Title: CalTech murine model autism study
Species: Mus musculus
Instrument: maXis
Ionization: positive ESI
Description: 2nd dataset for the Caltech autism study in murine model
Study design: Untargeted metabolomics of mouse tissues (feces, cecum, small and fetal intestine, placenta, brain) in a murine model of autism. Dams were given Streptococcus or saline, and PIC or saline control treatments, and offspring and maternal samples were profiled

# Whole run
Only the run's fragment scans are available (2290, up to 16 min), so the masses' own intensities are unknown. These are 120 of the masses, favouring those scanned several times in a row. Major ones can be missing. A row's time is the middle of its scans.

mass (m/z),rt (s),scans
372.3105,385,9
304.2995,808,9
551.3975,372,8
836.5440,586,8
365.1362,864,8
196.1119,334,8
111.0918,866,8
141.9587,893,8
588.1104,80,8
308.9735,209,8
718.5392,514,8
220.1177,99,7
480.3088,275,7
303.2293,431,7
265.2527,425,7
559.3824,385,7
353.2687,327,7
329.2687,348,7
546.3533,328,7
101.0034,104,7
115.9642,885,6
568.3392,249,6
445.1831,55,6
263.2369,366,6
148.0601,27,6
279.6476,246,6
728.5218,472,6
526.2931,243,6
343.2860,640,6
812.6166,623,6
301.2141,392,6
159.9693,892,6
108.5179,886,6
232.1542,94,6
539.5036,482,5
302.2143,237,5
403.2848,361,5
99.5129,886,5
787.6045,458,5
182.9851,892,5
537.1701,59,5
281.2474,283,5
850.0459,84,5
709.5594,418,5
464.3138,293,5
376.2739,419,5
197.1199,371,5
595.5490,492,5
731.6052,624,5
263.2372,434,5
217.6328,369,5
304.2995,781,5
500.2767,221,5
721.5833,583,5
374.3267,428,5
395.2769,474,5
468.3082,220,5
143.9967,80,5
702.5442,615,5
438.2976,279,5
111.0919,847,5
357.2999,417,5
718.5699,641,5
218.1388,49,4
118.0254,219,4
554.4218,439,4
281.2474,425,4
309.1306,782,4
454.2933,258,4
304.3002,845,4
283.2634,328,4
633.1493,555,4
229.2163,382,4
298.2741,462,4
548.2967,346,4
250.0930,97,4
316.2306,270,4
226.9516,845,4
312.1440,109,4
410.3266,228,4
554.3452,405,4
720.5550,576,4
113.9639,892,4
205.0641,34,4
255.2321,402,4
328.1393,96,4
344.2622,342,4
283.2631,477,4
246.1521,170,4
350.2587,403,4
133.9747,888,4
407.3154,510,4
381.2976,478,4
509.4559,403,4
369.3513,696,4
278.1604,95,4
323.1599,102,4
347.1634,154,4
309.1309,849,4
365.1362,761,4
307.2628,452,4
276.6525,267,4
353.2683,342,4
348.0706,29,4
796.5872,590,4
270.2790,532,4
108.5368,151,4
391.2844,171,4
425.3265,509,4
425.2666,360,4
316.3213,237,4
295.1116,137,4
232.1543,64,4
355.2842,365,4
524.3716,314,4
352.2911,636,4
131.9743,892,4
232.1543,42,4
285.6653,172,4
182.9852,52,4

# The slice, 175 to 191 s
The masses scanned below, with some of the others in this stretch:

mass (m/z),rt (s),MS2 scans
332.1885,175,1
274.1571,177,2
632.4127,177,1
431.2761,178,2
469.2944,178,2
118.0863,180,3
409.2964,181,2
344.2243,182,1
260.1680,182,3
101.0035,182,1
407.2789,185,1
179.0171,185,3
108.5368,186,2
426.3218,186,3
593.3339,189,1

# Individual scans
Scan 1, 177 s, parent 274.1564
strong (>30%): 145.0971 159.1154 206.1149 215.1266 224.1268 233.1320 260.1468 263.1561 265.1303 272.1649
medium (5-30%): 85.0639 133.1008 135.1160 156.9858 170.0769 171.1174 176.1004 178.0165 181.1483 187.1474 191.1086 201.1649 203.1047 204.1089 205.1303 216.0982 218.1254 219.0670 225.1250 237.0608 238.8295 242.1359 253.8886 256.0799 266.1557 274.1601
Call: By mass alone: 171.1174 C13H15+, 145.0971 C6H13N2O2+, 133.1008 C10H13+.

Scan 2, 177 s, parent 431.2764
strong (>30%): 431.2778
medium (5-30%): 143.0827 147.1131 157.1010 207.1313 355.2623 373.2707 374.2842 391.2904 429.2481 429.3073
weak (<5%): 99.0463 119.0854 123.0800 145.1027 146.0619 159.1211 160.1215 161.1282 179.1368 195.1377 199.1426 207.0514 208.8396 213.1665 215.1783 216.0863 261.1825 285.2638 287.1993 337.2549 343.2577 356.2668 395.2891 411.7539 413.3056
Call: Ion formula C24H40NaO5+; adduct and structure open.

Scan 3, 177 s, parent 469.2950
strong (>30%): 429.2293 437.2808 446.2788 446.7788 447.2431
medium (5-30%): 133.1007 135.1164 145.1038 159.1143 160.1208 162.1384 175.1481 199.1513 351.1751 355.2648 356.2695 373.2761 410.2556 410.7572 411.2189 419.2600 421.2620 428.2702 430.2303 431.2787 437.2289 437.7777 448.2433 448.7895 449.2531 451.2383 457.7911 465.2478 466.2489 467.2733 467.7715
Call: By mass alone: 135.1164 C10H15+, 133.1007 C10H13+.

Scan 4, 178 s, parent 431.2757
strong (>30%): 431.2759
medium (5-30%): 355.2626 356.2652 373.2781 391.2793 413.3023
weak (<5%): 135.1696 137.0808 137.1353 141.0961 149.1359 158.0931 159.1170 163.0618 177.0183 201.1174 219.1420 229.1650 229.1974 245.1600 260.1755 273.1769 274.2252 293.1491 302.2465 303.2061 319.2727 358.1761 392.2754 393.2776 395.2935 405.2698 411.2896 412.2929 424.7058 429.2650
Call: Ion formula C24H40NaO5+; adduct and structure open. A better scan would help confirm this.

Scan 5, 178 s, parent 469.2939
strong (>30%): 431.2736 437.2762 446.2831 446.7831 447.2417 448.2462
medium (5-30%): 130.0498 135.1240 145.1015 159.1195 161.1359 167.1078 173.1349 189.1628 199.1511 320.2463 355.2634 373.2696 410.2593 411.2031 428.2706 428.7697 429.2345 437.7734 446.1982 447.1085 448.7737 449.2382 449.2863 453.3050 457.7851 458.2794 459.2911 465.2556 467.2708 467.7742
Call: By mass alone: 145.1015 C11H13+, 130.0498 C5H8NO3+.

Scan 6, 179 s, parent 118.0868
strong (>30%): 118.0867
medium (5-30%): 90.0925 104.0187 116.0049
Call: Ion formula probably C5H12NO2+. A better scan would help confirm this.

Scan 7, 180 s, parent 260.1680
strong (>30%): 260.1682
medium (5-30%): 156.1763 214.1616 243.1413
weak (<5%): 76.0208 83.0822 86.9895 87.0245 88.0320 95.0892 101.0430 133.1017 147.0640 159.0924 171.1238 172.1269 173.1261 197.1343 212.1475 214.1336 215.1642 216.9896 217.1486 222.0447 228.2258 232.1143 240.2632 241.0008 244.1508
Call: Ion formula probably C13H26NO2S+.

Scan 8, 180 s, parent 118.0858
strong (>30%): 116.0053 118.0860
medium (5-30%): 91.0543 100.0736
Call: Ion formula C5H12NO2+; adduct and structure open. A better scan would help confirm this.

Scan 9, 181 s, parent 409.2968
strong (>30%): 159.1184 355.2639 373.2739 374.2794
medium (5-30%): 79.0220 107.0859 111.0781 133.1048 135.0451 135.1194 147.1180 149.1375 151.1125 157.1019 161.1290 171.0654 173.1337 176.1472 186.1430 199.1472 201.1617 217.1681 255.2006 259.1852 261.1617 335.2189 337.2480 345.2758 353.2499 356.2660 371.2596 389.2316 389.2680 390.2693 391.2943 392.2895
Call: By mass alone: 161.1290 C7H17N2O2+, 157.1019 C12H13+, 151.1125 C10H15O+, 107.0859 C8H11+.

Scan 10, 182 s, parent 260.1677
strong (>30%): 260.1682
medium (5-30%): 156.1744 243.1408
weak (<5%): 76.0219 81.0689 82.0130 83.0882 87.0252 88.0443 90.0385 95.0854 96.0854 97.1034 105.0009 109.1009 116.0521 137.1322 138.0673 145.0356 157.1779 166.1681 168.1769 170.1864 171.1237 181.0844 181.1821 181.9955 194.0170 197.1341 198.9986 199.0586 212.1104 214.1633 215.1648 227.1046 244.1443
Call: Likely formula C13H25NO2S ([M+H]+, ion C13H26NO2S+). Estimated probability 0.84.
Assigned peaks:
- 260.1682 = C13H26NO2S+ (precursor)
- 243.1408 = C13H23O2S+ (loss of NH3)
- 214.1633 = C12H24NS+ (loss of CH2O2)
- 212.1104 = C11H18NOS+
- 156.1744 = C10H22N+
- 137.1322 = C10H17+
- 116.0521 = C5H10NS+
- 109.1009 = C8H13+
- 105.0009 = C3H5O2S+
- 95.0854 = C7H11+
- 76.0219 = C2H6NS+

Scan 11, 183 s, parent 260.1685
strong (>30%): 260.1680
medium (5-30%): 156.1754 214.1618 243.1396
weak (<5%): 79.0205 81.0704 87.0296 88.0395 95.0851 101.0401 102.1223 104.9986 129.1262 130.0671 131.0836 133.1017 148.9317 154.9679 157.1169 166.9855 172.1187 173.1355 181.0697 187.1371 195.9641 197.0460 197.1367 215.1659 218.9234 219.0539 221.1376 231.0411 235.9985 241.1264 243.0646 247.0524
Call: Likely formula C13H25NO2S ([M+H]+, ion C13H26NO2S+). A better scan would help confirm this. Estimated probability 0.78.
Assigned peaks:
- 260.1680 = C13H26NO2S+ (precursor)
- 214.1618 = C12H24NS+ (loss of CH2O2)
- 197.1367 = C12H21S+ (loss of CH5NO2)
- 173.1355 = C10H21S+ (loss of C3H5NO2)
- 156.1754 = C10H22N+
- 133.1017 = C10H13+
- 95.0851 = C7H11+
- 88.0395 = C3H6NO2+
- 81.0704 = C6H9+
- 79.0205 = C2H7OS+

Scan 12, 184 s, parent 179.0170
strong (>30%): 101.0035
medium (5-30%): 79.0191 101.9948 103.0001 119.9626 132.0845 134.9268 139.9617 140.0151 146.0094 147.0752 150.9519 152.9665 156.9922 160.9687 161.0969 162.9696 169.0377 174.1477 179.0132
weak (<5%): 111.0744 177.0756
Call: Ion formula C4H12NaO2S2+; adduct and structure open. A better scan would help confirm this. Estimated probability 0.91.
Assigned peaks:
- 101.0035 = C2H6NaOS+ (loss of C2H6OS)

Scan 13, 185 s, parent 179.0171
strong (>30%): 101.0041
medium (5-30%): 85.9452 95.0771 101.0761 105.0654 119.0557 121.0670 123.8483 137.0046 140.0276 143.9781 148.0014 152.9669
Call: Ion formula probably C4H12NaO2S2+. A better scan would help confirm this. Estimated probability 0.81.
Assigned peaks:
- 101.0041 = C2H6NaOS+ (loss of C2H6OS)

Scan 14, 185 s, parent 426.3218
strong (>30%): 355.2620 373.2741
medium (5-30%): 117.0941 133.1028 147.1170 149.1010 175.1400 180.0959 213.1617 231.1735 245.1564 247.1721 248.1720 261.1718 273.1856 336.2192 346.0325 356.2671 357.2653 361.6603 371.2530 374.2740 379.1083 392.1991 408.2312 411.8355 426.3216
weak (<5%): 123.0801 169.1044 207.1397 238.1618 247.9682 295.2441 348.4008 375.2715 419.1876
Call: [M+NH4]+ of C24H40O5; a weak lead is cholic acid, CC(CCC(=O)O)C1CCC2C3C(O)CC4CC(O)CCC4(C)C3CC(O)C12C or something close to it.

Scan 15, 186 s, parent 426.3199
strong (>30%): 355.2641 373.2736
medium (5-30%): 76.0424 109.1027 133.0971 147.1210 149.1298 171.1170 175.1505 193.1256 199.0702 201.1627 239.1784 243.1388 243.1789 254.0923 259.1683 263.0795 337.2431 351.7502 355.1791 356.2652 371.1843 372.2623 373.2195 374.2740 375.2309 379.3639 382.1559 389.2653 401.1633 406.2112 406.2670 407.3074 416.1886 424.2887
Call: Ion formula probably C24H44NO5+. Estimated probability 0.66. Class: Steroids and steroid derivatives.
Assigned peaks:
- 373.2736 = C24H37O3+ (loss of 2 H2O + NH3)
- 355.2641 = C24H35O2+
- 171.1170 = C13H15+
Possible structures for C24H40O5 [M+NH4]+ (probability):
- Muricholic acid, CC(CCC(=O)O)C1CCC2C3C(O)C(O)C4CC(O)CCC4(C)C3CCC12C: 0.21
- none of these: 0.79

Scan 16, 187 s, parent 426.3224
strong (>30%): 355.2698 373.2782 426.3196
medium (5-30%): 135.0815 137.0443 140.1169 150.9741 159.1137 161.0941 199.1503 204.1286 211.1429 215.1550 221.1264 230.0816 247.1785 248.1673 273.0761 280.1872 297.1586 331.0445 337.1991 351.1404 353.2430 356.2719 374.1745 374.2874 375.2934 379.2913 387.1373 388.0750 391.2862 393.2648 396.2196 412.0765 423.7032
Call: Ion formula C24H44NO5+; adduct and structure open.

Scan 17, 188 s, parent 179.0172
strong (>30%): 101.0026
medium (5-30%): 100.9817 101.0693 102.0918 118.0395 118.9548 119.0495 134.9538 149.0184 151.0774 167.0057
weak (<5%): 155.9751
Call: Ion formula probably C4H12NaO2S2+. A better scan would help confirm this.

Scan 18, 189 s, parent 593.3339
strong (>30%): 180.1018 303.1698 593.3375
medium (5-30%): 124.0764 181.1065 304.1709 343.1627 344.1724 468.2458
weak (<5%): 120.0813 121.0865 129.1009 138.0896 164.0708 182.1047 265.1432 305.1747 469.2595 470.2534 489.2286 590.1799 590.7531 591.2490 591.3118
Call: [M+H]+ of C33H44N4O6; a weak lead is Urobilinogen, CCC1=C(C)C(Cc2[nH]c(Cc3[nH]c(CC4NC(=O)C(C)=C4CC)c(C)c3CCC(=O)O)c(CCC(=O)O)c2C)NC1=O or something close to it. Estimated probability 0.51. Class: Tetrapyrroles and derivatives.
Assigned peaks:
- 593.3375 = C33H45N4O6+ (precursor)
- 344.1724 = C19H24N2O4+•
- 343.1627 = C14H23N4O6+
- 303.1698 = C17H23N2O3+
- 180.1018 = C10H14NO2+
- 164.0708 = C9H10NO2+
- 124.0764 = C7H10NO+
Possible structures for C33H44N4O6 [M+H]+ (probability):
- Urobilinogen, CCC1=C(C)C(Cc2[nH]c(Cc3[nH]c(CC4NC(=O)C(C)=C4CC)c(C)c3CCC(=O)O)c(CCC(=O)O)c2C)NC1=O: 0.40
- CCC1=C(C)C(Cc2[nH]c(Cc3[nH]c(CC4NC(=O)C(CC)=C4C)c(C)c3CCC(=O)O)c(CCC(=O)O)c2C)NC1=O: 0.06
- none of these: 0.54

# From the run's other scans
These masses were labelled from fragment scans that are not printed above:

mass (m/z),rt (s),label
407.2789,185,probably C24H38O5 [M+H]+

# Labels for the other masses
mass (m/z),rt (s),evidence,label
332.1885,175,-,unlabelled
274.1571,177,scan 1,unlabelled
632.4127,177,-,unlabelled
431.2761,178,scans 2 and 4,probably C24H40NaO5+
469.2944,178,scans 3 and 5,unlabelled
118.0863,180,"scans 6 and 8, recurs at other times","tentatively C5H12NO2+ (perhaps background, or a peak's tail)"
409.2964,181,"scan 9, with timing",probably [M+H]+ of the molecule that gives 426.3218 (tentatively cholic acid or an isomer)
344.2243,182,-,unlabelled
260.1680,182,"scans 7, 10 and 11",probably C13H25NO2S [M+H]+
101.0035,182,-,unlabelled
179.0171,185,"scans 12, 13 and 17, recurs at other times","probably C4H12NaO2S2+ (perhaps background, or a peak's tail)"
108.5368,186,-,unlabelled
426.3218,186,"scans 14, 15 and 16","tentatively cholic acid or an isomer, C24H40O5 [M+NH4]+"
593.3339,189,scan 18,"tentatively Urobilinogen or an isomer, C33H44N4O6 [M+H]+"

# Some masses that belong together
- At 186 s, 2 masses probably come from one molecule, tentatively cholic acid or an isomer (C24H40O5): 426.3218 [M+NH4]+ and 409.2964 [M+H]+.